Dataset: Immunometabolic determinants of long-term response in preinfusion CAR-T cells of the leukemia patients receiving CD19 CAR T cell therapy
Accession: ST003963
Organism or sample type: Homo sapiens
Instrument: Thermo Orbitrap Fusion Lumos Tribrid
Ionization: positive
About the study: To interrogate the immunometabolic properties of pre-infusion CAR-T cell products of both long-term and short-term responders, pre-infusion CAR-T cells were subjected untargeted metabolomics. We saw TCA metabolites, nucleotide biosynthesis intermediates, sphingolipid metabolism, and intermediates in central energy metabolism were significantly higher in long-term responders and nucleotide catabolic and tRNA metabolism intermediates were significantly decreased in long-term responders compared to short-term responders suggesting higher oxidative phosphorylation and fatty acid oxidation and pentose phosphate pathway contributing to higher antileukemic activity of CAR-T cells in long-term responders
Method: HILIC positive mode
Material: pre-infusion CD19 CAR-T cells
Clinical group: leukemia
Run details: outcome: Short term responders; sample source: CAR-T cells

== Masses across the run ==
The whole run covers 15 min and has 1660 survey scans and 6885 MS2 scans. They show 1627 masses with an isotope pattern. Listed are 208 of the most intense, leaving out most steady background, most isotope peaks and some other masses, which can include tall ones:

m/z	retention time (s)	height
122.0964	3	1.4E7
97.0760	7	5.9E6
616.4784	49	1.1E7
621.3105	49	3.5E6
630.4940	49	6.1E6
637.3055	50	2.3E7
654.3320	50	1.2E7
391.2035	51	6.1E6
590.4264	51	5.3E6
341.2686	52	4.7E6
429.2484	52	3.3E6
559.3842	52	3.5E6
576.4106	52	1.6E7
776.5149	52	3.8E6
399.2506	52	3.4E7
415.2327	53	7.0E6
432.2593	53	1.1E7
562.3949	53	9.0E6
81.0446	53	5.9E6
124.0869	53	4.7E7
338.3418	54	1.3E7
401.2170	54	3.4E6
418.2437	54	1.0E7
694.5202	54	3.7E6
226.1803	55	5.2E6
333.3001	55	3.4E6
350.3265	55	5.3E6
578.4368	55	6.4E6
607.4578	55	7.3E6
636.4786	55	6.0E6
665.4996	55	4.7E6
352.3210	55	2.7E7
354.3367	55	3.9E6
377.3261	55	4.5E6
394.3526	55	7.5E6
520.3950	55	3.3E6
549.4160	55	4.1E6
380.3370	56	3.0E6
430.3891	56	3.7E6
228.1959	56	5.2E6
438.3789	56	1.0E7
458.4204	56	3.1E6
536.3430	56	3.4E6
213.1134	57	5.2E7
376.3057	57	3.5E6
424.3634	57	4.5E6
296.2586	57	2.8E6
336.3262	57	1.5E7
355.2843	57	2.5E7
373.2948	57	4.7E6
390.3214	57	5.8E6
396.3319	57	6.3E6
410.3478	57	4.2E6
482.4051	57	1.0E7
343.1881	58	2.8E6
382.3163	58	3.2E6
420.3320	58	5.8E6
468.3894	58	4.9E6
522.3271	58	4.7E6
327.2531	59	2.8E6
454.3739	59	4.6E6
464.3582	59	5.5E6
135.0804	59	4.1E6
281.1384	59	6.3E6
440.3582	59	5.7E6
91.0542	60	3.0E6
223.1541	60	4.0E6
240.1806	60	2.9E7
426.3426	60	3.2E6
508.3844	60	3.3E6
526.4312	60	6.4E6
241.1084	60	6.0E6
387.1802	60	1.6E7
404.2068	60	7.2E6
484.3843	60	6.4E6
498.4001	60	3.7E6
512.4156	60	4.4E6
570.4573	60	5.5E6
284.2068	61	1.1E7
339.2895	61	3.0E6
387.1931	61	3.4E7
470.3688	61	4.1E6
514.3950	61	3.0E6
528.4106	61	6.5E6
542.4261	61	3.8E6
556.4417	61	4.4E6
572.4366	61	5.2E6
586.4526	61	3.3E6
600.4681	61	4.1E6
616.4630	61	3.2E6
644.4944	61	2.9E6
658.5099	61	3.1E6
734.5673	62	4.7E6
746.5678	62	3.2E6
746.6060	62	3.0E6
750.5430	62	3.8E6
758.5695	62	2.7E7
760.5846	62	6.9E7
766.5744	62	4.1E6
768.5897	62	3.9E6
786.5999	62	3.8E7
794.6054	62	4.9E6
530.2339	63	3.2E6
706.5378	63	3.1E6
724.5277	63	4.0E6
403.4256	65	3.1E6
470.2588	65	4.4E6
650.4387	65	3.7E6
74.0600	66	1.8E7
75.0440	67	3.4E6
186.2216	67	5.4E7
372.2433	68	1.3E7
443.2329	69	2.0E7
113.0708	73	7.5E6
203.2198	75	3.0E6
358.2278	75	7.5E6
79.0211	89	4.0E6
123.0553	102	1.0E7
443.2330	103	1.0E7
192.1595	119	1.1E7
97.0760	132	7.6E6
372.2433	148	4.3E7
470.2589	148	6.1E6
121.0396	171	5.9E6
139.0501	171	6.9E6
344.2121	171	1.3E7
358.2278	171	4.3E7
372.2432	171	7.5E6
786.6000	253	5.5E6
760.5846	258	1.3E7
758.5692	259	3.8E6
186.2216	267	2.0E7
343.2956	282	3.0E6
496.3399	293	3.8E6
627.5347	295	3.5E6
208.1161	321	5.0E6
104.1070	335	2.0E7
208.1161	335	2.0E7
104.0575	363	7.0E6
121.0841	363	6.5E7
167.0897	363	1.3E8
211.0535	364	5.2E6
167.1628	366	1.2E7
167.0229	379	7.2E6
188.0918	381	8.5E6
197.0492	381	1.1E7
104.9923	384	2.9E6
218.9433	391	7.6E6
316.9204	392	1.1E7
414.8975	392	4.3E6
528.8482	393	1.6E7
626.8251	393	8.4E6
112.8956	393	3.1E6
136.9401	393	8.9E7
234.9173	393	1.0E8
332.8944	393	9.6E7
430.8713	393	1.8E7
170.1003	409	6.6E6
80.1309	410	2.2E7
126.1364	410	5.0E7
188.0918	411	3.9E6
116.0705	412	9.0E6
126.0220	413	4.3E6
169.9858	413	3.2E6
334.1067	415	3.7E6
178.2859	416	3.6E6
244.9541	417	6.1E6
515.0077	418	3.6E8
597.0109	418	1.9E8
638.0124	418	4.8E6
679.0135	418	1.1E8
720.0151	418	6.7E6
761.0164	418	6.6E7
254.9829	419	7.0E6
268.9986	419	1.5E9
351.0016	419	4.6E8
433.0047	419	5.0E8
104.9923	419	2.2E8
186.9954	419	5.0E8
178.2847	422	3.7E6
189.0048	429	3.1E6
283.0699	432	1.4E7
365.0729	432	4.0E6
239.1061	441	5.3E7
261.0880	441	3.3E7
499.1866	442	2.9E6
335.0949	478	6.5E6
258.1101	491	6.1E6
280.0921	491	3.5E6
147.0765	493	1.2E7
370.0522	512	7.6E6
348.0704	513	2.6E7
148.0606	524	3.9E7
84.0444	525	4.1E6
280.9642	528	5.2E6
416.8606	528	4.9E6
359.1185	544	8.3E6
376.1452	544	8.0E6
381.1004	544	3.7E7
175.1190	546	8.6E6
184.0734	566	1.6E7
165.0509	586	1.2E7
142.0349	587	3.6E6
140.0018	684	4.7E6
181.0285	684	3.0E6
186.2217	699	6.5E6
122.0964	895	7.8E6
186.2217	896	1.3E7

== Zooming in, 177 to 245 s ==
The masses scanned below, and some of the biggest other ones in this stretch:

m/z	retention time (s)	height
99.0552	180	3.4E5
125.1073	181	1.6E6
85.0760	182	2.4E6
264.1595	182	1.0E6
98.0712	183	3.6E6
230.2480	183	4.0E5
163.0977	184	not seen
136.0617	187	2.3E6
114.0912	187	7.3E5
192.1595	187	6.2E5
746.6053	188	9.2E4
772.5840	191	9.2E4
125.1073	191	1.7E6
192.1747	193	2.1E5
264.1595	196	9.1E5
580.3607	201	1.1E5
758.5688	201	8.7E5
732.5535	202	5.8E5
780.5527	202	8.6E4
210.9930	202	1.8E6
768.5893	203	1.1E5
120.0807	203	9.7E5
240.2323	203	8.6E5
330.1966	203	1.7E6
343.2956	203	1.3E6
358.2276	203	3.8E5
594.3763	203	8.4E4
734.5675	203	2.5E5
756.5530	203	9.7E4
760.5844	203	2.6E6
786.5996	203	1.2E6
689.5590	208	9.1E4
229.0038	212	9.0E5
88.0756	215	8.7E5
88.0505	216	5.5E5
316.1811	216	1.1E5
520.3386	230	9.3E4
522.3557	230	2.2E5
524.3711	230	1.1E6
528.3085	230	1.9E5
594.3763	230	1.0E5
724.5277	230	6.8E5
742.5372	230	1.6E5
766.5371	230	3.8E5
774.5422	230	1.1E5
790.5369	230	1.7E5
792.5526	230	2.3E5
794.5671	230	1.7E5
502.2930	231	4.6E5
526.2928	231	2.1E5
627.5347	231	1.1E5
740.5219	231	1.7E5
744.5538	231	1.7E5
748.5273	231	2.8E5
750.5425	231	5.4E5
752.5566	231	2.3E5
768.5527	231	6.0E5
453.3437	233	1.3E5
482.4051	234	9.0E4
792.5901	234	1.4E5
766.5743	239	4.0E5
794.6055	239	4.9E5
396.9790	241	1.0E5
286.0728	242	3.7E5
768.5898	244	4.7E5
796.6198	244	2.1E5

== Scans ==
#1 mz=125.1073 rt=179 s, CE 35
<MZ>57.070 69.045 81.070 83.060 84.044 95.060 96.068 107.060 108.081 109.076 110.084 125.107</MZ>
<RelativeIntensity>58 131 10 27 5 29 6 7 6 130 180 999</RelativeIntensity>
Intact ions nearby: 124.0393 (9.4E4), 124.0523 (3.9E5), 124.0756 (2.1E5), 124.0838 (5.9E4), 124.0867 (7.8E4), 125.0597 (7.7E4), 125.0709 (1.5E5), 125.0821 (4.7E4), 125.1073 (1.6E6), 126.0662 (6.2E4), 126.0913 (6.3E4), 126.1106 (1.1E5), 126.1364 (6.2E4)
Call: The ion is C7H13N2+. (p = 1.00).
Peaks:
57.070 C4H9+ (C3H4N2 lost)
69.045 C3H5N2+ (C4H8 lost)
81.070 C6H9+ (CH4N2 lost)
83.060 C4H7N2+ (C3H6 lost)
95.060 C5H7N2+ (C2H6 lost)
109.076 C6H9N2+ (CH4 lost)
125.107 precursor

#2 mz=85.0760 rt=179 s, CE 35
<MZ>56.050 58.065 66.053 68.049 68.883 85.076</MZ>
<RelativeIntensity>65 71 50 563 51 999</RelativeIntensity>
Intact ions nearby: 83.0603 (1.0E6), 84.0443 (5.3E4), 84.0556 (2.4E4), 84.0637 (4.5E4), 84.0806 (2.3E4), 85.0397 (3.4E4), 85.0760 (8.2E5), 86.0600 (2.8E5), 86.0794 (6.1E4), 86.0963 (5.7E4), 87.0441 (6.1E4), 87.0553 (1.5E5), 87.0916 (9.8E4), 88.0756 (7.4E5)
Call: The ion is C4H9N2+. (p = 1.00).
Peaks:
56.050 C3H6N+ (CH3N lost)
58.065 C3H8N+ (HCN lost)
68.049 C4H6N+ (NH3 lost)
85.076 precursor

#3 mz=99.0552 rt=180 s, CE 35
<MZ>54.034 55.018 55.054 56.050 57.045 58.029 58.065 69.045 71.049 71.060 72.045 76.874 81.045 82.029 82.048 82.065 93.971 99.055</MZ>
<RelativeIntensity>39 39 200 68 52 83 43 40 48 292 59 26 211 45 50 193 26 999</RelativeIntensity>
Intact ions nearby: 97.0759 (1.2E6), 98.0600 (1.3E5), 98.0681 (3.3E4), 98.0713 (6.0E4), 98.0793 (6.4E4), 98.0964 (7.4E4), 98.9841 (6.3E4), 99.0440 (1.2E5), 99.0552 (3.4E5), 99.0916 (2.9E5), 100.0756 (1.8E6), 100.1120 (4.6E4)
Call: C4H7N2O+; most likely C4H6N2O as [M+H]+. No structure assigned. (p = 0.97).
Peaks:
54.034 C3H4N+ (CH3NO lost)
55.018 C3H3O+ (CH4N2 lost)
56.050 C3H6N+ (HNCO lost)
57.045 C2H5N2+ (C2H2O lost)
58.029 C2H4NO+ (C2H3N lost)
69.045 C3H5N2+ (CH2O lost)
71.060 C3H7N2+ (CO lost)
72.045 C3H6NO+ (HCN lost)
81.045 C4H5N2+ (H2O lost)
82.029 C4H4NO+ (NH3 lost)
99.055 precursor
Possible structures for C4H6N2O [M+H]+ (probability):
5-methyl-1,2-dihydropyrazol-3-one, Cc1cc(=O)[nH][nH]1 8%
2,3-dihydropyrazin-2-ol, OC1CN=CC=N1 7%
not listed 85%

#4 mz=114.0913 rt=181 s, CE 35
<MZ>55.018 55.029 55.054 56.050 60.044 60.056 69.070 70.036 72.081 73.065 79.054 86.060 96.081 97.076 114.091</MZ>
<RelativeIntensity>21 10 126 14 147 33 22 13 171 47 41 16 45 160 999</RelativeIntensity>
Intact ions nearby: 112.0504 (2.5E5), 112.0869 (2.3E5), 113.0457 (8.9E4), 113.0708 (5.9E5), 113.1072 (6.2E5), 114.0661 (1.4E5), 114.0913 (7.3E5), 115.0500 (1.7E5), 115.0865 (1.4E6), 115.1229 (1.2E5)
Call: The ion is C6H12NO+. (p = 1.00).
Peaks:
55.018 C3H3O+ (C3H9N lost)
55.054 C4H7+ (C2H5NO lost)
56.050 C3H6N+ (C3H6O lost)
60.044 C2H6NO+ (C4H6 lost)
69.070 C5H9+ (CH3NO lost)
72.081 C4H10N+ (C2H2O lost)
73.065 C4H9O+ (C2H3N lost)
79.054 C6H7+ (H2O + NH3 lost)
86.060 C4H8NO+ (C2H4 lost)
96.081 C6H10N+ (H2O lost)
114.091 precursor

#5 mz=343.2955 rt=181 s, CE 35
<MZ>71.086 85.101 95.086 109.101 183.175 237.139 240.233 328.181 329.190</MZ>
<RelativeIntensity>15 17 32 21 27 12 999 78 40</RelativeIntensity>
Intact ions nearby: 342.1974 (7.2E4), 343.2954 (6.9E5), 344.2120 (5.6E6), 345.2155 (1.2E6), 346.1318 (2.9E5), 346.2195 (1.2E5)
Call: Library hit: Lauramidopropyl betaine; C19H39N2O3; [M]+; CCCCCCCCCCCC(=O)NCCC[N+](C)(C)CC(=O)O. Chain isomers are possible.
Peaks:
71.086 C5H11+
85.101 C6H13+
95.086 C7H11+
109.101 C8H13+
240.233 C15H30NO+

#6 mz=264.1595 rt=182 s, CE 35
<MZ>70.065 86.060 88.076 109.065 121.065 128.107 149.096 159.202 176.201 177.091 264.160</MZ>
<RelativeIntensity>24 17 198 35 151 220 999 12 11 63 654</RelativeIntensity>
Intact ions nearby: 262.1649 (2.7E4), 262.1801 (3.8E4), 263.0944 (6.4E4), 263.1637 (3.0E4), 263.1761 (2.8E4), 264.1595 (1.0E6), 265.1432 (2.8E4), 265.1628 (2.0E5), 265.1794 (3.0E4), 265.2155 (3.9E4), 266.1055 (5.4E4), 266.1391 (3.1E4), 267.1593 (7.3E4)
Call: The ion is C15H22NO3+. (p = 1.00). Likely class: Organooxygen compounds.
Peaks:
88.076 C4H10NO+
121.065 C8H9O+
128.107 C7H14NO+
149.096 C10H13O+
177.091 C11H13O2+ (C4H9NO lost)
264.160 precursor

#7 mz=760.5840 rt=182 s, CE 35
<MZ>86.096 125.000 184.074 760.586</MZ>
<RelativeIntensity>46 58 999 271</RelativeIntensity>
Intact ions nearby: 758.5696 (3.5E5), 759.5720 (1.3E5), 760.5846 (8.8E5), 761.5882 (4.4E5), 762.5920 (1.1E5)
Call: C42H83NO8P+; most likely C42H82NO8P as [M+H]+. No structure assigned. (p = 0.94). Likely class: Glycerophospholipids.
Peaks:
86.096 C5H12N+
125.000 C2H6O4P+
184.074 C5H15NO4P+
760.586 precursor

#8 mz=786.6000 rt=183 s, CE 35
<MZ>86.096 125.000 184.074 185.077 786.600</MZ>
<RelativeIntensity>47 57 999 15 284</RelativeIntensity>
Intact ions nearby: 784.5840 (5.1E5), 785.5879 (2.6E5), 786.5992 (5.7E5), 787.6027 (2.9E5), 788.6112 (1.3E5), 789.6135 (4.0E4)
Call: The ion is C44H85NO8P+. (p = 1.00). Likely class: Glycerophospholipids.
Peaks:
86.096 C5H12N+
125.000 C2H6O4P+
184.074 C5H15NO4P+
786.600 precursor

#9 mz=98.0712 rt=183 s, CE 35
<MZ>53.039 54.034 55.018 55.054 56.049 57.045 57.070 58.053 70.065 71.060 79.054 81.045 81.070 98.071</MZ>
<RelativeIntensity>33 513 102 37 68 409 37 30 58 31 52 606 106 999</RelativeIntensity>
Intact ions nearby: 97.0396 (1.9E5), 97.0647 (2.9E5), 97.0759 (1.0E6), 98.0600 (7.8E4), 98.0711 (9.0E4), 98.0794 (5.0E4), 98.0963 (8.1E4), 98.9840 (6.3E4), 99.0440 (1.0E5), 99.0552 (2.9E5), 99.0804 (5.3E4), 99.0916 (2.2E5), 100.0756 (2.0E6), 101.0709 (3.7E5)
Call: The ion is C4H8N3+. (p = 1.00).
Peaks:
54.034 C3H4N+ (CH4N2 lost)
56.049 C3H6N+ (CH2N2 lost)
57.045 C2H5N2+ (C2H3N lost)
71.060 C3H7N2+ (HCN lost)
81.045 C4H5N2+ (NH3 lost)
98.071 precursor

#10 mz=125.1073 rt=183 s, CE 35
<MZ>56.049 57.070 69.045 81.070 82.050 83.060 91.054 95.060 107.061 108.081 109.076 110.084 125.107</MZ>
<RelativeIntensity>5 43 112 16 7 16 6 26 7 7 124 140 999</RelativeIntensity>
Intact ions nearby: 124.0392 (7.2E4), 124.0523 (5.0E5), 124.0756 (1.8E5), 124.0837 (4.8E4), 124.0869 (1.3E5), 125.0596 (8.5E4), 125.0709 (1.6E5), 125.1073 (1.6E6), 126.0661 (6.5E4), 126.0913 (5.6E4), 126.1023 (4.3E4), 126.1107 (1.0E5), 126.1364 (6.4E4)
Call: The ion is C7H13N2+. (p = 1.00).
Peaks:
57.070 C4H9+ (C3H4N2 lost)
69.045 C3H5N2+ (C4H8 lost)
81.070 C6H9+ (CH4N2 lost)
83.060 C4H7N2+ (C3H6 lost)
95.060 C5H7N2+ (C2H6 lost)
108.081 C7H10N+ (NH3 lost)
109.076 C6H9N2+ (CH4 lost)
125.107 precursor

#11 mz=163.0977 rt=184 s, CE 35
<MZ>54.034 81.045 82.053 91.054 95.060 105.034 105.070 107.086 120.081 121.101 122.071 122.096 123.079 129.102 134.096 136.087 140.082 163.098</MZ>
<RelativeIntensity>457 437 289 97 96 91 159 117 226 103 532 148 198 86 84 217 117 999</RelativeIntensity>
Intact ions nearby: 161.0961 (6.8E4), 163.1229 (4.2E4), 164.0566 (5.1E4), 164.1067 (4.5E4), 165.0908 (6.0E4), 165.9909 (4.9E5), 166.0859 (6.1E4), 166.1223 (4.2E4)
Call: The ion is C8H11N4+. (p = 1.00).
Peaks:
54.034 C3H4N+
81.045 C4H5N2+ (C4H6N2 lost)
95.060 C5H7N2+ (C3H4N2 lost)
122.071 C6H8N3+ (C2H3N lost)
123.079 C6H9N3+•
136.087 C7H10N3+ (HCN lost)
163.098 precursor

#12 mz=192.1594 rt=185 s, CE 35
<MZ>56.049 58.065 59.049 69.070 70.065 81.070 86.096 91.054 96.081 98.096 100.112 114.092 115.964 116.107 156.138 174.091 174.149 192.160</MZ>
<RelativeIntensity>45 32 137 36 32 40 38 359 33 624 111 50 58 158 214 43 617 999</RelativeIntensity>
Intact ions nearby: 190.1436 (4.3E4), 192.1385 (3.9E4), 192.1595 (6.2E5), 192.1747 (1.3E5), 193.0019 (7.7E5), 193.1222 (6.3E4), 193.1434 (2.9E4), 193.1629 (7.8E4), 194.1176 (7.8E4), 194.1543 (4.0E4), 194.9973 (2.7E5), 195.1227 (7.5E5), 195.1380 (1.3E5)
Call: Tentative: Triisopropanolamine (C9H21NO3, [M+H]+), CC(O)CN(CC(C)O)CC(C)O, or a close isomer.
Peaks:
56.049 C3H6N+
58.065 C3H8N+
59.049 C3H7O+
69.070 C5H9+
70.065 C4H8N+
81.070 C6H9+
96.081 C6H10N+
98.096 C6H12N+
114.092 C6H12NO+
116.107 C6H14NO+ (C3H8O2 lost)
156.138 C9H18NO+ (2 H2O lost)
174.149 C9H20NO2+ (H2O lost)
192.160 precursor

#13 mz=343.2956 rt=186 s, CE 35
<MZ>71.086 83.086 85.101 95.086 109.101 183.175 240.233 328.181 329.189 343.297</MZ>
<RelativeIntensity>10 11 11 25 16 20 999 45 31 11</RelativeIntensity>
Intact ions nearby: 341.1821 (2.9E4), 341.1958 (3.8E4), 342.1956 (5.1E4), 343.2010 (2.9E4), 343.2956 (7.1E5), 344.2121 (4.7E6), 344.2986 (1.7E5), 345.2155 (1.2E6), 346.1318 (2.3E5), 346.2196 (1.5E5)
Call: Level 2: Lauramidopropyl betaine | C19H39N2O3 | [M]+ | CCCCCCCCCCCC(=O)NCCC[N+](C)(C)CC(=O)O Chain, branch and double-bond positions are not determined. Class: Carboxylic acids and derivatives.
Peaks:
71.086 C5H11+
85.101 C6H13+
95.086 C7H11+
109.101 C8H13+
240.233 C15H30NO+
343.297 precursor

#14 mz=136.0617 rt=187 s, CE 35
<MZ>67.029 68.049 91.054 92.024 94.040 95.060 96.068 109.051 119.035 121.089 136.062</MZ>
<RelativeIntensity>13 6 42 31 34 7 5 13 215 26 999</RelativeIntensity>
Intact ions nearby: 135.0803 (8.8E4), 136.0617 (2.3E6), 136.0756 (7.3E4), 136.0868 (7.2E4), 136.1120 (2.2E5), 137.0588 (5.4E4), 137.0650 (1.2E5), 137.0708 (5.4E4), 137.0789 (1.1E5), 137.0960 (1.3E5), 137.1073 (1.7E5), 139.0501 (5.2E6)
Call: [M+H]+ of Adenine (C5H5N5); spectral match. Nc1ncnc2[nH]cnc12. Compound class: Organoheterocyclic compounds > Imidazopyrimidines.
Peaks:
67.029 C3H3N2+ (C2H3N3 lost)
92.024 C4H2N3+ (CH4N2 lost)
94.040 C4H4N3+ (CH2N2 lost)
109.051 C4H5N4+ (HCN lost)
119.035 C5H3N4+ (NH3 lost)
136.062 precursor

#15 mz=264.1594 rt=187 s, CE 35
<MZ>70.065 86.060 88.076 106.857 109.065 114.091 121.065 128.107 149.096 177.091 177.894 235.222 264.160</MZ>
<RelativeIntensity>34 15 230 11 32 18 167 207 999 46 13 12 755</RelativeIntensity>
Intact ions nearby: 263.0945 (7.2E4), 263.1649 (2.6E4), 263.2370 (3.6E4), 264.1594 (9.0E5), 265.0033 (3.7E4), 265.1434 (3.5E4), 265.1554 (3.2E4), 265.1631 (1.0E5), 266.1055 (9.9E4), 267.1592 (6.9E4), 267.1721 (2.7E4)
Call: The ion is C15H22NO3+. (p = 1.00). Likely class: Organooxygen compounds.
Peaks:
88.076 C4H10NO+
121.065 C8H9O+
128.107 C7H14NO+
149.096 C10H13O+
177.091 C11H13O2+ (C4H9NO lost)
264.160 precursor

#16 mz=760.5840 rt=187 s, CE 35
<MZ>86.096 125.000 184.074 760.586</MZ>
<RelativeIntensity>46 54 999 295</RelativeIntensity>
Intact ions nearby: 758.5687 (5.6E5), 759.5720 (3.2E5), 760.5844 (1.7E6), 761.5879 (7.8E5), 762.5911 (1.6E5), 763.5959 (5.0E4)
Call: C42H83NO8P+; most likely C42H82NO8P as [M+H]+. No structure assigned. (p = 0.94).
Peaks:
86.096 C5H12N+
125.000 C2H6O4P+
184.074 C5H15NO4P+
760.586 precursor

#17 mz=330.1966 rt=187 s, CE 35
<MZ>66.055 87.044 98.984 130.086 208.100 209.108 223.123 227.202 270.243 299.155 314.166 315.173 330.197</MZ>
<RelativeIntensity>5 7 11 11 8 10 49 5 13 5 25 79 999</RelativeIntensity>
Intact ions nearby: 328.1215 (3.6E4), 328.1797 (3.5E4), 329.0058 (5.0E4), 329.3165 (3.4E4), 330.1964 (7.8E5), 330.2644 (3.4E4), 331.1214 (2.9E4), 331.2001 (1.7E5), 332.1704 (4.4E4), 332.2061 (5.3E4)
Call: The ion is C22H24N3+. (p = 1.00).
Peaks:
208.100 C14H12N2+•
209.108 C14H13N2+
223.123 C15H15N2+
299.155 C21H19N2+ (CH5N lost)
314.166 C21H20N3+ (CH4 lost)
315.173 C21H21N3+•
330.197 precursor

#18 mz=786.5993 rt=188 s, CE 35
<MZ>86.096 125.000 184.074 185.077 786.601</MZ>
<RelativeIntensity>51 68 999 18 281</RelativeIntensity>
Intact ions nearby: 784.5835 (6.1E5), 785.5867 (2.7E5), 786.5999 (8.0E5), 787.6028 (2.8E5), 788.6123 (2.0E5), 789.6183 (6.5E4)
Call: The ion is C44H85NO8P+. (p = 1.00). Likely class: Glycerophospholipids.
Peaks:
86.096 C5H12N+
125.000 C2H6O4P+
184.074 C5H15NO4P+
786.601 precursor

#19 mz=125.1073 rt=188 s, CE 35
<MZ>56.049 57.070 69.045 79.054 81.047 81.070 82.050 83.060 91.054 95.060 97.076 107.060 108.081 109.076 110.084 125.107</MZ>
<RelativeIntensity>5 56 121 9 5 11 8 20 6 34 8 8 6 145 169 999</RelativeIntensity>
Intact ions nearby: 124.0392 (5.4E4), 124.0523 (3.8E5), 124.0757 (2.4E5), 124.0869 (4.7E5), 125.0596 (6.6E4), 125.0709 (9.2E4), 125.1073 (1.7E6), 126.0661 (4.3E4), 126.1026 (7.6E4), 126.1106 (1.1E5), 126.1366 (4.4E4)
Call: The ion is C7H13N2+. (p = 1.00).
Peaks:
57.070 C4H9+ (C3H4N2 lost)
69.045 C3H5N2+ (C4H8 lost)
79.054 C6H7+ (CH6N2 lost)
81.070 C6H9+ (CH4N2 lost)
83.060 C4H7N2+ (C3H6 lost)
95.060 C5H7N2+ (C2H6 lost)
97.076 C5H9N2+ (C2H4 lost)
109.076 C6H9N2+ (CH4 lost)
125.107 precursor

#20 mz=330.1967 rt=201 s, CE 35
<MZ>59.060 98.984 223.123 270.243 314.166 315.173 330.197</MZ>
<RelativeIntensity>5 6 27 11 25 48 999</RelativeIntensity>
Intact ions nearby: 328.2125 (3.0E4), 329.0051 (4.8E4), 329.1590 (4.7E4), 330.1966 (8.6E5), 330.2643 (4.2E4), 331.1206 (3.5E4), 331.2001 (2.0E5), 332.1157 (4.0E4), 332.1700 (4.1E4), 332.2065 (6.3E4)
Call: The ion is C22H24N3+. (p = 1.00). Likely class: Benzene and substituted derivatives.
Peaks:
59.060 C2H7N2+
223.123 C15H15N2+
314.166 C21H20N3+ (CH4 lost)
315.173 C21H21N3+•
330.197 precursor

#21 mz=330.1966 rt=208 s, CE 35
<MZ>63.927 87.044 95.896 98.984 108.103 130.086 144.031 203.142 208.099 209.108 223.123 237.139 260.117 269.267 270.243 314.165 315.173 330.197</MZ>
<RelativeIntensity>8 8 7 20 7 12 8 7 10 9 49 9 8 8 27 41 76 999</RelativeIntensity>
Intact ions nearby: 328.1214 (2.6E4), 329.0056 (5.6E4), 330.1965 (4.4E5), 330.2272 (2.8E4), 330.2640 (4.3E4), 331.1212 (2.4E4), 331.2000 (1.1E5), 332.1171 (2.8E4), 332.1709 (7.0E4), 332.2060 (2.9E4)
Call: Tentatively new fuchsin free base, CC1=CC(=C(c2ccc(N)c(C)c2)c2ccc(N)c(C)c2)C=CC1=N (C22H23N3, [M+H]+). (p = 0.67).
Peaks:
208.099 C14H12N2+•
209.108 C14H13N2+
223.123 C15H15N2+
237.139 C16H17N2+ (C6H7N lost)
314.165 C21H20N3+ (CH4 lost)
315.173 C21H21N3+•
330.197 precursor
Possible structures for C22H23N3 [M+H]+ (probability):
new fuchsin free base, CC1=CC(=C(c2ccc(N)c(C)c2)c2ccc(N)c(C)c2)C=CC1=N 67%
CN=C1C=CC(=C(c2ccc(N)cc2)c2ccc(N)c(C)c2)C=C1C (in silico) 3%
not listed 30%

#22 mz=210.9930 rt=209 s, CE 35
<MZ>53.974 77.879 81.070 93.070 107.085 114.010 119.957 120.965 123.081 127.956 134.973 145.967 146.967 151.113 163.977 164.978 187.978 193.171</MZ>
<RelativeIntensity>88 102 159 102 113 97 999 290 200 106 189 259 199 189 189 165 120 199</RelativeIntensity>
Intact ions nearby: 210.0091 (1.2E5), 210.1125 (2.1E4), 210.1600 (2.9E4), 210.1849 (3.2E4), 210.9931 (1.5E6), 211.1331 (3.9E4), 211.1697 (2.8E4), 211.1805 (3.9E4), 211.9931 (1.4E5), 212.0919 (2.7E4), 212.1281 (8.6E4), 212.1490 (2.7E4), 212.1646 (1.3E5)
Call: Reads as inorganic or metal-containing ion. (p = 0.80)

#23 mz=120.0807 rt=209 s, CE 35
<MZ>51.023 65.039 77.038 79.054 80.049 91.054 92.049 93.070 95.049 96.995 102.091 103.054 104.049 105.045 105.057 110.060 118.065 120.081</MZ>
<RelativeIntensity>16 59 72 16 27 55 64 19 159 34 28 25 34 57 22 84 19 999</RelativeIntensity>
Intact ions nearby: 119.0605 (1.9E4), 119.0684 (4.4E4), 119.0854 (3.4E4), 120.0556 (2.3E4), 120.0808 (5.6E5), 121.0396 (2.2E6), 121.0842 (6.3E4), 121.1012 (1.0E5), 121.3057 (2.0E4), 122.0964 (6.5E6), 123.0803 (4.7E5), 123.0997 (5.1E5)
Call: The ion is C8H10N+. (p = 1.00). Likely class: Pyridines and derivatives.
Peaks:
51.023 C4H3+ (C4H7N lost)
65.039 C5H5+ (C3H5N lost)
77.038 C6H5+ (C2H5N lost)
79.054 C6H7+ (C2H3N lost)
80.049 C5H6N+ (C3H4 lost)
91.054 C7H7+ (CH3N lost)
92.049 C6H6N+ (C2H4 lost)
93.070 C7H9+ (HCN lost)
103.054 C8H7+ (NH3 lost)
104.049 C7H6N+ (CH4 lost)
105.057 C7H7N+•
120.081 precursor

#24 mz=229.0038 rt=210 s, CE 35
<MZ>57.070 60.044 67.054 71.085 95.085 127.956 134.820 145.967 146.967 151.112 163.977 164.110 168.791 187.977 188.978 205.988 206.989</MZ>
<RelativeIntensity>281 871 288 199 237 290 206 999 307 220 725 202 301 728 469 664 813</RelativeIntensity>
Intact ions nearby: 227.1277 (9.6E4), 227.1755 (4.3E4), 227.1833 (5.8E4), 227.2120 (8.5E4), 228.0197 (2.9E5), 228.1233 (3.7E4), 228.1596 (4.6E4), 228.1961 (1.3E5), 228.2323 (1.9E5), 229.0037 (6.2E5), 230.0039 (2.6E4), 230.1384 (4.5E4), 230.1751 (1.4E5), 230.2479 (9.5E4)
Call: Reads as inorganic or metal-containing ion. This scan alone may not settle the call. (p = 0.78)

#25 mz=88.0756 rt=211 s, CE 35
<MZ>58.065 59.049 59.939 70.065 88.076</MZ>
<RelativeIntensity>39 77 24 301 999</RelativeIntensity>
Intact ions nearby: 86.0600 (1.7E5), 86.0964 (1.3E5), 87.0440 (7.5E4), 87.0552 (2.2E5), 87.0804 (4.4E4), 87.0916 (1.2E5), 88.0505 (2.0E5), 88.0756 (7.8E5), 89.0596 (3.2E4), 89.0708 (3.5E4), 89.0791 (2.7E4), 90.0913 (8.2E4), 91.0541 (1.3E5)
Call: C4H10NO+; most likely C4H9NO as [M+H]+. No structure assigned. This scan alone may not settle the call. (p = 0.91).
Peaks:
58.065 C3H8N+ (CH2O lost)
59.049 C3H7O+ (CH3N lost)
70.065 C4H8N+ (H2O lost)
88.076 precursor
Possible structures for C4H9NO [M+H]+ (probability):
Morpholine, C1COCCN1 37%
2-(1-Aziridinyl)ethanol, OCCN1CC1 5%
not listed 58%

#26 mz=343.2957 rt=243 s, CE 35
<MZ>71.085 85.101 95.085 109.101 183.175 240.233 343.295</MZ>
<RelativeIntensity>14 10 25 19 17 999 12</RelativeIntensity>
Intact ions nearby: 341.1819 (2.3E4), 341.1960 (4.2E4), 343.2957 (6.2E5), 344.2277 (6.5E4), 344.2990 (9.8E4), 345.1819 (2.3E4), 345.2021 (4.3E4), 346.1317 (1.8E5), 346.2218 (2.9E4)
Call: [M]+, C19H39N2O3, CCCCCCCCCCCC(=O)NCCC[N+](C)(C)CC(=O)O, Lauramidopropyl betaine [level 2] Chain, branch and double-bond positions are not determined. Compound class: Carboxylic acids and derivatives.
Peaks:
71.085 C5H11+
85.101 C6H13+
95.085 C7H11+
109.101 C8H13+
240.233 C15H30NO+
343.295 precursor

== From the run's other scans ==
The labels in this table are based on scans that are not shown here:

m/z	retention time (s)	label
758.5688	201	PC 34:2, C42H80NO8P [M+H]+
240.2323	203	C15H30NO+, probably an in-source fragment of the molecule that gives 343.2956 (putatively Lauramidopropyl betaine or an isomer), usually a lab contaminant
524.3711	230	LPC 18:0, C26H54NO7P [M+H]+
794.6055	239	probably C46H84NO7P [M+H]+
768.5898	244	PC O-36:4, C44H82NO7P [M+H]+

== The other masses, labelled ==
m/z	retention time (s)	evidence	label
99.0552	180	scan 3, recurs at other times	probably C4H6N2O [M+H]+ (perhaps background, or a peak's tail)
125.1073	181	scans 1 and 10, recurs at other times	C7H13N2+ (perhaps background, or a peak's tail)
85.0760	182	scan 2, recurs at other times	C4H9N2+ (perhaps background, or a peak's tail)
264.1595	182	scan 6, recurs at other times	C15H22NO3+ (perhaps background, or a peak's tail)
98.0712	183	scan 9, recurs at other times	C4H8N3+ (perhaps background, or a peak's tail)
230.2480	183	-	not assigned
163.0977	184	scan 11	C8H11N4+ (not in the survey scan, so doubtful)
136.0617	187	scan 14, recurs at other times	putatively Adenine, C5H5N5 [M+H]+ (perhaps background, or a peak's tail)
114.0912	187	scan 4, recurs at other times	C6H12NO+ (perhaps background, or a peak's tail)
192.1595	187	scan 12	tentatively Triisopropanolamine or an isomer, C9H21NO3 [M+H]+, usually a lab contaminant
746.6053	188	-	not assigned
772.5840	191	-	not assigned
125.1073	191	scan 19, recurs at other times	C7H13N2+ (perhaps background, or a peak's tail)
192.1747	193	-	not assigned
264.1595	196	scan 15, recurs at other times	C15H22NO3+ (perhaps background, or a peak's tail)
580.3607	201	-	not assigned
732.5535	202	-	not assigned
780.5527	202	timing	probably [M+Na]+ of the molecule that gives 758.5688 (PC 34:2)
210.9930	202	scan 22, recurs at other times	probably an inorganic or metal-containing ion (perhaps background, or a peak's tail)
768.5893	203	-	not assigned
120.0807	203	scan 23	C8H10N+
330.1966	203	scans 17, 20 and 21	tentatively new fuchsin free base, C22H23N3 [M+H]+, usually a lab contaminant
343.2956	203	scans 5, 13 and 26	putatively Lauramidopropyl betaine or an isomer, C19H39N2O3 [M]+, usually a lab contaminant
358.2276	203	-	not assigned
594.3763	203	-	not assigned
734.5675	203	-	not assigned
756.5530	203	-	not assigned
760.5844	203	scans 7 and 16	probably C42H82NO8P [M+H]+
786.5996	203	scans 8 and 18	C44H85NO8P+
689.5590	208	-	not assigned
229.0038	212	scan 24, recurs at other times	probably an inorganic or metal-containing ion (perhaps background, or a peak's tail)
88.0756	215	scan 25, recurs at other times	probably C4H9NO [M+H]+ (perhaps background, or a peak's tail)
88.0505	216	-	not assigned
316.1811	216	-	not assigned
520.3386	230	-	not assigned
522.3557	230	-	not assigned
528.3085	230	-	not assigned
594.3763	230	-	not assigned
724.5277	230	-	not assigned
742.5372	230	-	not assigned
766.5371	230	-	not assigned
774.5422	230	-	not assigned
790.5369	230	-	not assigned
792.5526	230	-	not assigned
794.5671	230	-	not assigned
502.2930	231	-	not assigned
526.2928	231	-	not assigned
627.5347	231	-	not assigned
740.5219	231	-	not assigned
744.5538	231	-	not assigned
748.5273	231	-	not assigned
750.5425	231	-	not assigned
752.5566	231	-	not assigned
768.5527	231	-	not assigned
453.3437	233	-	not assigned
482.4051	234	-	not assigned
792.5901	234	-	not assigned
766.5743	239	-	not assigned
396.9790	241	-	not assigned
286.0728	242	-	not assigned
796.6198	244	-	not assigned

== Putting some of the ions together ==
- At 201 s, 2 masses probably come from one molecule, PC 34:2 (C42H80NO8P): 758.5688 [M+H]+ and 780.5527 [M+Na]+.
- At 203 s, 2 masses probably come from one molecule, putatively Lauramidopropyl betaine or an isomer (C19H39N2O3), usually a lab contaminant: 343.2956 [M]+ and 240.2323 fragment.